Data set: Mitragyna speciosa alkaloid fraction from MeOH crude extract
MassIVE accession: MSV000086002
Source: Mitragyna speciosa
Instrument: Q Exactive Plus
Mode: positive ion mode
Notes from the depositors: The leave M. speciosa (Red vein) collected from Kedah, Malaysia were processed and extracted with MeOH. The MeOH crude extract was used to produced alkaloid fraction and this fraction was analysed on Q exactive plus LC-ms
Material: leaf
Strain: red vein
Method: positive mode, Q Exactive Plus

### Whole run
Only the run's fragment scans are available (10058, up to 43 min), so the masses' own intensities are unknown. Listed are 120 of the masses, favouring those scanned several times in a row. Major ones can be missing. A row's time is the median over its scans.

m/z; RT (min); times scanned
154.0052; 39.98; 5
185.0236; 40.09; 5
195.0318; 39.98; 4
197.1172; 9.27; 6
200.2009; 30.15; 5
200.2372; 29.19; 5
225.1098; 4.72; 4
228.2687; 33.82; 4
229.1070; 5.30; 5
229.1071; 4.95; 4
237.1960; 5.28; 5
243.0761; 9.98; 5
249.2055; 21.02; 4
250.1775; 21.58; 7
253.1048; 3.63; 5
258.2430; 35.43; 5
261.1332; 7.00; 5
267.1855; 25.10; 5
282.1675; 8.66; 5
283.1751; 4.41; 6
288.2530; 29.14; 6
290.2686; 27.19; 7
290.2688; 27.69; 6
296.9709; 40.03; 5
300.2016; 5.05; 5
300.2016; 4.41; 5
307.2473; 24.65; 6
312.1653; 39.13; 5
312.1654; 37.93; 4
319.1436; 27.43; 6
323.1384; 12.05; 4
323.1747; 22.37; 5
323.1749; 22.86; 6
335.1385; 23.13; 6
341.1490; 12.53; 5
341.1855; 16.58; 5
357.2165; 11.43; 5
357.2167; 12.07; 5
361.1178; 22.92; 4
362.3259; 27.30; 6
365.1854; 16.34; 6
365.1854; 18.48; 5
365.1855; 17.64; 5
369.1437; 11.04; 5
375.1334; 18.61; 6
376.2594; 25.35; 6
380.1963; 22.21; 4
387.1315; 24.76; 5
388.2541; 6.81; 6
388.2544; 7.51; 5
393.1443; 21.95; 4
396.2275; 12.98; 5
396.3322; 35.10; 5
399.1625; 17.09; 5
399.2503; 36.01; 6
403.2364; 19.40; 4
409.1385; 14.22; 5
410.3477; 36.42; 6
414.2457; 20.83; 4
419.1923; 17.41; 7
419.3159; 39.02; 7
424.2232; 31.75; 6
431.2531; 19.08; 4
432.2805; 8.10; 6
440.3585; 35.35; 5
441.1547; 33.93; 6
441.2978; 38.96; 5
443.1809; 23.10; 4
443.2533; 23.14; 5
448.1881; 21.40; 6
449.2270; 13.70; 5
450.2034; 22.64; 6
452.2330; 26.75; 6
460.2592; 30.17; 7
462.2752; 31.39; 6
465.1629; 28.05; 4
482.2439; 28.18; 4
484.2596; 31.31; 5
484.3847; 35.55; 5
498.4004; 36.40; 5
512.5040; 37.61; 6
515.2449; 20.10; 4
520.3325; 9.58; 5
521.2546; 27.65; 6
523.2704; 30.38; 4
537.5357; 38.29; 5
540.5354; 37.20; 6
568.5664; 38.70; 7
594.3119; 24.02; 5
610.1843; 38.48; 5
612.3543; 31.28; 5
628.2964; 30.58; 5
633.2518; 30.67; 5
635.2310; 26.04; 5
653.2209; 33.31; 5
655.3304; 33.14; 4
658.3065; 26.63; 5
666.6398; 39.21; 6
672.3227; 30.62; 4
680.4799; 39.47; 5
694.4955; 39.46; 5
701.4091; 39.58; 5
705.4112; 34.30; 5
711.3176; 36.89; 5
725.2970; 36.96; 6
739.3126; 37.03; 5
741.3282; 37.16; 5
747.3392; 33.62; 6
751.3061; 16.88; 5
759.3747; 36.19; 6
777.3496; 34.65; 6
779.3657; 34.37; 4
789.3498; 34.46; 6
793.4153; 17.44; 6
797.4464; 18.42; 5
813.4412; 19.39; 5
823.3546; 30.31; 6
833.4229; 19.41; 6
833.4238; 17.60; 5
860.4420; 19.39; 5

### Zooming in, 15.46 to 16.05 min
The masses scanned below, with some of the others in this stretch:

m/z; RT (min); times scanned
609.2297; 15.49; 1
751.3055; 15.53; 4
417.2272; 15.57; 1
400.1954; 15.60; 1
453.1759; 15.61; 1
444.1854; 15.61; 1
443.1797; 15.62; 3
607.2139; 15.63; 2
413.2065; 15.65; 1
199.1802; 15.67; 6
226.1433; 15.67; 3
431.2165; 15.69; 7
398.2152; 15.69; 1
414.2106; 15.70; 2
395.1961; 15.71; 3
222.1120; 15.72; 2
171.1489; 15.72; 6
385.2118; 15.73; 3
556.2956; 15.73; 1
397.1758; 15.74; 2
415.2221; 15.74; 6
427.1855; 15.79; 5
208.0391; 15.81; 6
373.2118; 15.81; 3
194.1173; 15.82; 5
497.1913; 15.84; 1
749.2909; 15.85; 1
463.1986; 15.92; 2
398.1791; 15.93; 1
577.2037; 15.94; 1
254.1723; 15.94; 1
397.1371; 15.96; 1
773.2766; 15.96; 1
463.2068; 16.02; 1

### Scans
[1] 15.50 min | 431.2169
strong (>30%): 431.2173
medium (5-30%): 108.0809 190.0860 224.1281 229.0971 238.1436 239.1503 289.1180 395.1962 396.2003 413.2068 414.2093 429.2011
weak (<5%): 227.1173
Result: Fragments: 413.2068 C23H29N2O5+, 395.1962 C23H27N2O4+. C23H31N2O6+; most likely C23H30N2O6 as [M+H]+. No structure assigned. Confidence 0.96.

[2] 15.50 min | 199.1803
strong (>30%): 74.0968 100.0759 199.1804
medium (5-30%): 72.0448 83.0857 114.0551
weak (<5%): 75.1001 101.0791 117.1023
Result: Assigned ions: 100.0759 C5H10NO+, 74.0968 C4H12N+. C11H23N2O+; most likely C11H22N2O as [M+H]+. No structure assigned. Confidence 0.95. Class: Organic carbonic acids and derivatives.
Structure candidates for C11H22N2O [M+H]+, most likely first:
  3-cyclohexyl-1,1-diethylurea, CCN(CC)C(=O)NC1CCCCC1, p=20%
  none of these, p=80%

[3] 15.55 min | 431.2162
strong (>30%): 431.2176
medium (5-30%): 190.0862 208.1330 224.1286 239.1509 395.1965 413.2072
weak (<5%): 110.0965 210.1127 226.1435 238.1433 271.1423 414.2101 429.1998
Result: Peaks explained: 413.2072 C23H29N2O5+, 190.0862 C11H12NO2+. C23H31N2O6+; most likely C23H30N2O6 as [M+H]+. No structure assigned. Confidence 0.96.

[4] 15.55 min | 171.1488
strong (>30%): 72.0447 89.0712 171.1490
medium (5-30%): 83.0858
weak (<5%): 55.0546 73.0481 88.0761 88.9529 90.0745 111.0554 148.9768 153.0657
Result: Assigned product ions: 89.0712 C3H9N2O+, 83.0858 C6H11+, 72.0447 C3H6NO+, 55.0546 C4H7+. C9H19N2O+; most likely C9H18N2O as [M+H]+. No structure assigned. Confidence 0.89.
Structure candidates for C9H18N2O [M+H]+, most likely first:
  3-Cyclohexyl-1,1-dimethylurea, CN(C)C(=O)NC1CCCCC1, p=14%
  none of these, p=86%

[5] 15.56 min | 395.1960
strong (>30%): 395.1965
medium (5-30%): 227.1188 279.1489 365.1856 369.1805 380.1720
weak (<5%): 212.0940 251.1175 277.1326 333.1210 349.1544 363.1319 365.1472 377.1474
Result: Losses from the precursor: CH2O to 365.1856, C2H6O to 349.1544. Ion formula probably C23H27N2O4+. Confidence 0.86.

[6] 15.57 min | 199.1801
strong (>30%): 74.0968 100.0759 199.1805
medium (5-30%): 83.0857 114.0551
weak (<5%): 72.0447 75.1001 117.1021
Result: Assigned ions: 100.0759 C5H10NO+, 83.0857 C6H11+, 74.0968 C4H12N+. C11H23N2O+; most likely C11H22N2O as [M+H]+. No structure assigned. Confidence 0.95. Class: Organic carbonic acids and derivatives.
Structure candidates for C11H22N2O [M+H]+, most likely first:
  3-cyclohexyl-1,1-diethylurea, CCN(CC)C(=O)NC1CCCCC1, p=20%
  none of these, p=80%

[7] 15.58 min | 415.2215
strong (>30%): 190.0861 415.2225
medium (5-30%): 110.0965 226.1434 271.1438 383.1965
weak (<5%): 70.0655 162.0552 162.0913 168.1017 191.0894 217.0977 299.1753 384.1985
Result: Fragment formulas: 383.1965 C22H27N2O4+, 271.1438 C16H19N2O2+, 226.1434 C12H20NO3+, 190.0861 C11H12NO2+, 110.0965 C7H12N+, 70.0655 C4H8N+. Composition C23H31N2O5+; not identified further. May be an in-source fragment. Confidence 0.99.

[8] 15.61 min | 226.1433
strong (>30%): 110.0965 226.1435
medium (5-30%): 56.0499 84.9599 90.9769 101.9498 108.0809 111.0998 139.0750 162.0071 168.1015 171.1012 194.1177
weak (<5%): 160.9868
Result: Fragments: 110.0965 C7H12N+, 56.0499 C3H6N+. Composition C12H20NO3+; not identified further. May be an in-source fragment. Confidence 0.91.

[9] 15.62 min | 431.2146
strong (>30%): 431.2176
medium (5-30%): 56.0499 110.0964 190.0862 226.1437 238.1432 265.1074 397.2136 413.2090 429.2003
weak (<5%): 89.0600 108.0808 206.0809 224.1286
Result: Assigned ions: 226.1437 C12H20NO3+, 190.0862 C11H12NO2+, 110.0964 C7H12N+. C23H31N2O6+; most likely C23H30N2O6 as [M+H]+. No structure assigned. Confidence 0.91.

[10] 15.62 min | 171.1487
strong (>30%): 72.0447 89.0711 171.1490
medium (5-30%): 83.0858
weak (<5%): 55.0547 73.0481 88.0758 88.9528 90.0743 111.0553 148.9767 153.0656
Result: Peaks explained: 89.0711 C3H9N2O+, 83.0858 C6H11+, 72.0447 C3H6NO+, 55.0547 C4H7+. C9H19N2O+; most likely C9H18N2O as [M+H]+. No structure assigned. Confidence 0.89.
Structure candidates for C9H18N2O [M+H]+, most likely first:
  3-Cyclohexyl-1,1-dimethylurea, CN(C)C(=O)NC1CCCCC1, p=14%
  none of these, p=86%

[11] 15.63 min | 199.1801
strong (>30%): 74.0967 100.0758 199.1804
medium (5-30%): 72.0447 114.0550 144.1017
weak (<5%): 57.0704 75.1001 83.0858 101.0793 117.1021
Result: Assigned ions: 100.0758 C5H10NO+, 83.0858 C6H11+, 74.0967 C4H12N+, 72.0447 C3H6NO+. C11H23N2O+; most likely C11H22N2O as [M+H]+. No structure assigned. Confidence 0.94. Class: Organic carbonic acids and derivatives.
Structure candidates for C11H22N2O [M+H]+, most likely first:
  3-cyclohexyl-1,1-diethylurea, CCN(CC)C(=O)NC1CCCCC1, p=20%
  none of these, p=80%

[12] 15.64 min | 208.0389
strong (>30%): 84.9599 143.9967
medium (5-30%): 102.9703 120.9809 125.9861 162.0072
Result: Probably not a sample metabolite as such: calcium adduct ion, CaC7H10N3O2+. Confidence 0.80.

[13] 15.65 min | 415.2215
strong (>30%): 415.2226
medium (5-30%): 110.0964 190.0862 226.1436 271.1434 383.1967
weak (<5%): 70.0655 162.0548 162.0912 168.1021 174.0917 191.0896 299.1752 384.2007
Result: Assigned ions: 383.1967 C22H27N2O4+, 190.0862 C11H12NO2+, 110.0964 C7H12N+. Composition C23H31N2O5+; not identified further. May be an in-source fragment. Confidence 0.99.

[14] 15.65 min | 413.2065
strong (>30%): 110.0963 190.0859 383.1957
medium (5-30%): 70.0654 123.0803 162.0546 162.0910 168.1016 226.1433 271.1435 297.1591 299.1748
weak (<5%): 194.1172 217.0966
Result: Fragments: 190.0859 C11H12NO2+, 110.0963 C7H12N+. C23H29N2O5+; most likely C23H28N2O5 as [M+H]+. No structure assigned. Confidence 0.98.

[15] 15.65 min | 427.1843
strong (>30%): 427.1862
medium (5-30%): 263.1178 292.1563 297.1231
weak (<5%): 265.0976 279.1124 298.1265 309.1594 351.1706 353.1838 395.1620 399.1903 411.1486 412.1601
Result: Losses from the precursor: CO to 399.1903, C2H2O3 to 353.1838. Fragments: 399.1903 C22H27N2O5+, 395.1620 C22H23N2O5+, 309.1594 C19H21N2O2+, 297.1231 C17H17N2O3+, 265.0976 C16H13N2O2+, 263.1178 C17H15N2O+. C23H27N2O6+; most likely C23H26N2O6 as [M+H]+. No structure assigned. Confidence 0.86.

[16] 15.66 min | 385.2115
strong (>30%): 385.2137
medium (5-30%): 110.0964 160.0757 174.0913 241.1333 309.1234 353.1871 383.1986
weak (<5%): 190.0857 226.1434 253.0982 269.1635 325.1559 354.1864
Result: Peaks explained: 353.1871 C21H25N2O3+, 241.1333 C15H17N2O+, 160.0757 C10H10NO+. Composition C22H29N2O4+; not identified further. Confidence 1.00.

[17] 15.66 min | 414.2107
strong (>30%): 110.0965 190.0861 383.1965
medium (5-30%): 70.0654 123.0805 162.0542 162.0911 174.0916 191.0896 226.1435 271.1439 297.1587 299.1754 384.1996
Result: C23H29N2O5+; most likely C23H28N2O5 as [M+H]+. No structure assigned. What was isolated is the M+1 isotope of that ion. Confidence 0.85.

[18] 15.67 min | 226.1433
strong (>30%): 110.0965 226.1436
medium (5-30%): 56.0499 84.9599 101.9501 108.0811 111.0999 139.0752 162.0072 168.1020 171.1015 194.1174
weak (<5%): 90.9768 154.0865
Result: Fragments: 168.1020 C9H14NO2+, 110.0965 C7H12N+, 56.0499 C3H6N+. Composition C12H20NO3+; not identified further. May be an in-source fragment. Confidence 0.91.

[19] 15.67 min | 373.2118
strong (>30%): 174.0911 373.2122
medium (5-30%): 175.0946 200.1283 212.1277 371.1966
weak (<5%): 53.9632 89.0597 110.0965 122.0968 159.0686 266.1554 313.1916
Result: Fragment formulas: 212.1277 C11H18NO3+, 200.1283 C10H18NO3+, 174.0911 C11H12NO+, 110.0965 C7H12N+. C21H29N2O4+; most likely C21H28N2O4 as [M+H]+. No structure assigned. Confidence 0.95.
Structure candidates for C21H28N2O4 [M+H]+, most likely first:
  CCC1CN2CCc3c([nH]c4cccc(OC)c34)C2CC1C(O)C(=O)OC (in silico), p=11%
  none of these, p=89%

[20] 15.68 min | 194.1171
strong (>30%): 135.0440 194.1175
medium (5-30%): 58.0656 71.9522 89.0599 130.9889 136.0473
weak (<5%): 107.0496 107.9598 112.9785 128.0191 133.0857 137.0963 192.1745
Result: Losses from the precursor: C3H9N to 135.0440. Ion formula probably C11H16NO2+. May be an in-source fragment. Confidence 0.68.

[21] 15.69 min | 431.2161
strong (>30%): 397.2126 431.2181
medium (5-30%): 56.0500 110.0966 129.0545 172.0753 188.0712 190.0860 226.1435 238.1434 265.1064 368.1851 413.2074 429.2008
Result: Losses from the precursor: H2O to 413.2074. Fragment formulas: 238.1434 C13H20NO3+, 226.1435 C12H20NO3+, 110.0966 C7H12N+. C23H31N2O6+; most likely C23H30N2O6 as [M+H]+. No structure assigned. Confidence 0.89.

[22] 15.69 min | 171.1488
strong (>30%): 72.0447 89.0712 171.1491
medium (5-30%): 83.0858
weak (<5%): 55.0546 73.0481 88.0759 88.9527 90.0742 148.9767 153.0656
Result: Fragment formulas: 89.0712 C3H9N2O+, 83.0858 C6H11+, 72.0447 C3H6NO+, 55.0546 C4H7+. C9H19N2O+; most likely C9H18N2O as [M+H]+. No structure assigned. Confidence 0.90.
Structure candidates for C9H18N2O [M+H]+, most likely first:
  3-Cyclohexyl-1,1-dimethylurea, CN(C)C(=O)NC1CCCCC1, p=14%
  none of these, p=86%

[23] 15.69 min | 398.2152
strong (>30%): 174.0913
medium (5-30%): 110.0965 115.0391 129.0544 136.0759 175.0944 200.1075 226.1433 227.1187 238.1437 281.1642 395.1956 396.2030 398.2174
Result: Fragments with one fitting formula: 115.0391 C5H7O3+, 110.0965 C7H12N+.

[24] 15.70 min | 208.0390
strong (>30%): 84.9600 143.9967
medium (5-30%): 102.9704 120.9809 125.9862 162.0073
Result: Probably not a sample metabolite as such: calcium adduct ion, CaC7H10N3O2+. Confidence 0.80.

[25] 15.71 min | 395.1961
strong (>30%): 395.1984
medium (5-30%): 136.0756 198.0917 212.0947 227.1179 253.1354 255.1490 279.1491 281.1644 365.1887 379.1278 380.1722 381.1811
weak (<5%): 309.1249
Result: Peaks explained: 281.1644 C18H21N2O+, 227.1179 C14H15N2O+, 136.0756 C8H10NO+. Ion formula probably C23H27N2O4+. May be an in-source fragment. Confidence 0.61.

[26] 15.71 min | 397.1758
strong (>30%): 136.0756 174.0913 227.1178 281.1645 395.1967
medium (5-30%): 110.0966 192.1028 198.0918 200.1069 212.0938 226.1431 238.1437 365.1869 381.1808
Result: C22H25N2O5+; most likely C22H24N2O5 as [M+H]+. No structure assigned. This scan alone may not settle the call. Confidence 0.74.

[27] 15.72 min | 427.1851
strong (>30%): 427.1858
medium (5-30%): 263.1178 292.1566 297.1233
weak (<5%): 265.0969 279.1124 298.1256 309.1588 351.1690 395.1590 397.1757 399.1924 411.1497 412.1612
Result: Losses from the precursor: CH2O to 397.1757, CH4O to 395.1590. Peaks explained: 395.1590 C22H23N2O5+, 297.1233 C17H17N2O3+, 263.1178 C17H15N2O+. C23H27N2O6+; most likely C23H26N2O6 as [M+H]+. No structure assigned. Confidence 0.86.

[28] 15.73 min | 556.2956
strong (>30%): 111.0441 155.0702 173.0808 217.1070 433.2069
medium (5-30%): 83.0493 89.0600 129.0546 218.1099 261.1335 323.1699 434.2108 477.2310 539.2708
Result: Peaks explained: 217.1070 C10H17O5+, 155.0702 C8H11O3+. C24H46NO13+; most likely C24H42O13 as [M+NH4]+. No structure assigned. Confidence 0.97. Class: Carboxylic acids and derivatives.
Structure candidates for C24H42O13 [M+NH4]+, most likely first:
  O=C(CCCCC(=O)OCCOCCOC(=O)CCCCC(=O)OCCOCCO)OCCOCCO (in silico), p=18%
  none of these, p=82%

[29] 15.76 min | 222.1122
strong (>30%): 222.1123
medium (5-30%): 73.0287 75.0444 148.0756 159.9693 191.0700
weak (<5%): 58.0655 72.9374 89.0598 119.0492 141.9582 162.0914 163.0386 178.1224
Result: Fragment formulas: 148.0756 C9H10NO+, 75.0444 C3H7O2+. Composition C12H16NO3+; not identified further. Confidence 0.98.

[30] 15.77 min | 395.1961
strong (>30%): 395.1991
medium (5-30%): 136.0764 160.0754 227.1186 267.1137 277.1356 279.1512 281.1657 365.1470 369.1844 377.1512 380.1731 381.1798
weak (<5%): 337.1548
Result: Composition C23H27N2O4+; not identified further. This ion alone may not settle the call. Confidence 0.92.

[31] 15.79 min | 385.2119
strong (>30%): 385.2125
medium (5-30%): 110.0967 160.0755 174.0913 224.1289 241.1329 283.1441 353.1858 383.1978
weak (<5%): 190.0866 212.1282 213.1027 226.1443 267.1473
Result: Fragment formulas: 174.0913 C11H12NO+, 160.0755 C10H10NO+. Composition C22H29N2O4+; not identified further. Confidence 1.00.

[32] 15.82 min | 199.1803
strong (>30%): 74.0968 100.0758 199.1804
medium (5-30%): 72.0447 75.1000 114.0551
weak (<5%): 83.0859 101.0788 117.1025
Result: Peaks explained: 100.0758 C5H10NO+, 74.0968 C4H12N+, 72.0447 C3H6NO+. C11H23N2O+; most likely C11H22N2O as [M+H]+. No structure assigned. Confidence 0.95. Class: Organic carbonic acids and derivatives.
Structure candidates for C11H22N2O [M+H]+, most likely first:
  3-cyclohexyl-1,1-diethylurea, CCN(CC)C(=O)NC1CCCCC1, p=20%
  none of these, p=80%

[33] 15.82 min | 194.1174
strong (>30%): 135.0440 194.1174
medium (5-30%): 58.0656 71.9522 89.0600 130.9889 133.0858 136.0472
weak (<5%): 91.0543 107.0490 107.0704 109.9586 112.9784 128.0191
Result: Fragments: 135.0440 C8H7O2+, 107.0490 C7H7O+, 91.0543 C7H7+, 58.0656 C3H8N+. Composition C11H16NO2+; not identified further. Confidence 1.00.
Structure candidates for C11H16NO2 [M]+, most likely first:
  (4-carboxyphenyl)methyl-trimethylazanium, C[N+](C)(C)Cc1ccc(C(=O)O)cc1, p=15%
  none of these, p=85%

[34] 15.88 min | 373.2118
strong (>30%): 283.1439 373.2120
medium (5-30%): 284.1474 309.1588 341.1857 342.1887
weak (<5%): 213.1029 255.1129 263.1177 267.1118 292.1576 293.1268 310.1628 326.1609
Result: Losses from the precursor: CH4O to 341.1857. Assigned ions: 341.1857 C20H25N2O3+, 283.1439 C17H19N2O2+. C21H29N2O4+; most likely C21H28N2O4 as [M+H]+. No structure assigned. Confidence 0.74.

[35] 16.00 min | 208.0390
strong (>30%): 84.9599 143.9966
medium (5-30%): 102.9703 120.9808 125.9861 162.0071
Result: Probably not a sample metabolite as such: calcium adduct ion, CaC7H10N3O2+. Confidence 0.80.

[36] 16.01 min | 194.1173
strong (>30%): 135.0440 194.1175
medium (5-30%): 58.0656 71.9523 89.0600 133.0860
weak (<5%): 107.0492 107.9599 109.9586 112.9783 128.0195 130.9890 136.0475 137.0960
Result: Losses from the precursor: C3H9N to 135.0440. Ion formula probably C11H16NO2+. This spectrum alone may not be enough to confirm it. Confidence 0.82.
Structure candidates for C11H16NO2 [M]+, most likely first:
  (4-carboxyphenyl)methyl-trimethylazanium, C[N+](C)(C)Cc1ccc(C(=O)O)cc1, p=11%
  none of these, p=89%

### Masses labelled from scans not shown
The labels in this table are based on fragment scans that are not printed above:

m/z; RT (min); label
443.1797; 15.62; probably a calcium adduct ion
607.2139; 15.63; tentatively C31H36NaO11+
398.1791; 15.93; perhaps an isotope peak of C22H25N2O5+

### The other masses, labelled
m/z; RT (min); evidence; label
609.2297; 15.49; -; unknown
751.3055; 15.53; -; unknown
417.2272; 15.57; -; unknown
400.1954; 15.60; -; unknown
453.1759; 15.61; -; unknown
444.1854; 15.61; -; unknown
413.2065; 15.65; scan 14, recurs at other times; probably C23H28N2O5 [M+H]+ (perhaps background, or a peak's tail)
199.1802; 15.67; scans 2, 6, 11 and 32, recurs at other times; probably C11H22N2O [M+H]+ (perhaps background, or a peak's tail)
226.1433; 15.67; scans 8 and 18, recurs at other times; C12H20NO3+ (perhaps background, or a peak's tail)
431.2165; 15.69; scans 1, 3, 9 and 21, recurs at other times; probably C23H30N2O6 [M+H]+ (perhaps background, or a peak's tail)
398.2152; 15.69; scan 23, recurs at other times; unknown (perhaps background, or a peak's tail)
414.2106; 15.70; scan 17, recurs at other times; perhaps an isotope peak of C23H29N2O5+ (perhaps background, or a peak's tail)
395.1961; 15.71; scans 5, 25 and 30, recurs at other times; tentatively C23H27N2O4+ (perhaps background, or a peak's tail)
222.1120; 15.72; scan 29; C12H16NO3+
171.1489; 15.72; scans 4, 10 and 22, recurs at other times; probably C9H18N2O [M+H]+ (perhaps background, or a peak's tail)
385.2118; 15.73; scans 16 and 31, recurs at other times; C22H29N2O4+ (perhaps background, or a peak's tail)
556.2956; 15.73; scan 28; probably C24H42O13 [M+NH4]+, in a PEG-type series, so probably a contaminant
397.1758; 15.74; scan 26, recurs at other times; probably C22H24N2O5 [M+H]+ (perhaps background, or a peak's tail)
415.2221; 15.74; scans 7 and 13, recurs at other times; C23H31N2O5+ (perhaps background, or a peak's tail)
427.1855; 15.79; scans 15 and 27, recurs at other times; probably C23H26N2O6 [M+H]+ (perhaps background, or a peak's tail)
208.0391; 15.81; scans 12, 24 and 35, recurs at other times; probably a calcium adduct ion (perhaps background, or a peak's tail)
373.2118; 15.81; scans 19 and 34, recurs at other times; probably C21H28N2O4 [M+H]+ (perhaps background, or a peak's tail)
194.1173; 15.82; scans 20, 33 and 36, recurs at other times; tentatively C11H16NO2+ (perhaps background, or a peak's tail)
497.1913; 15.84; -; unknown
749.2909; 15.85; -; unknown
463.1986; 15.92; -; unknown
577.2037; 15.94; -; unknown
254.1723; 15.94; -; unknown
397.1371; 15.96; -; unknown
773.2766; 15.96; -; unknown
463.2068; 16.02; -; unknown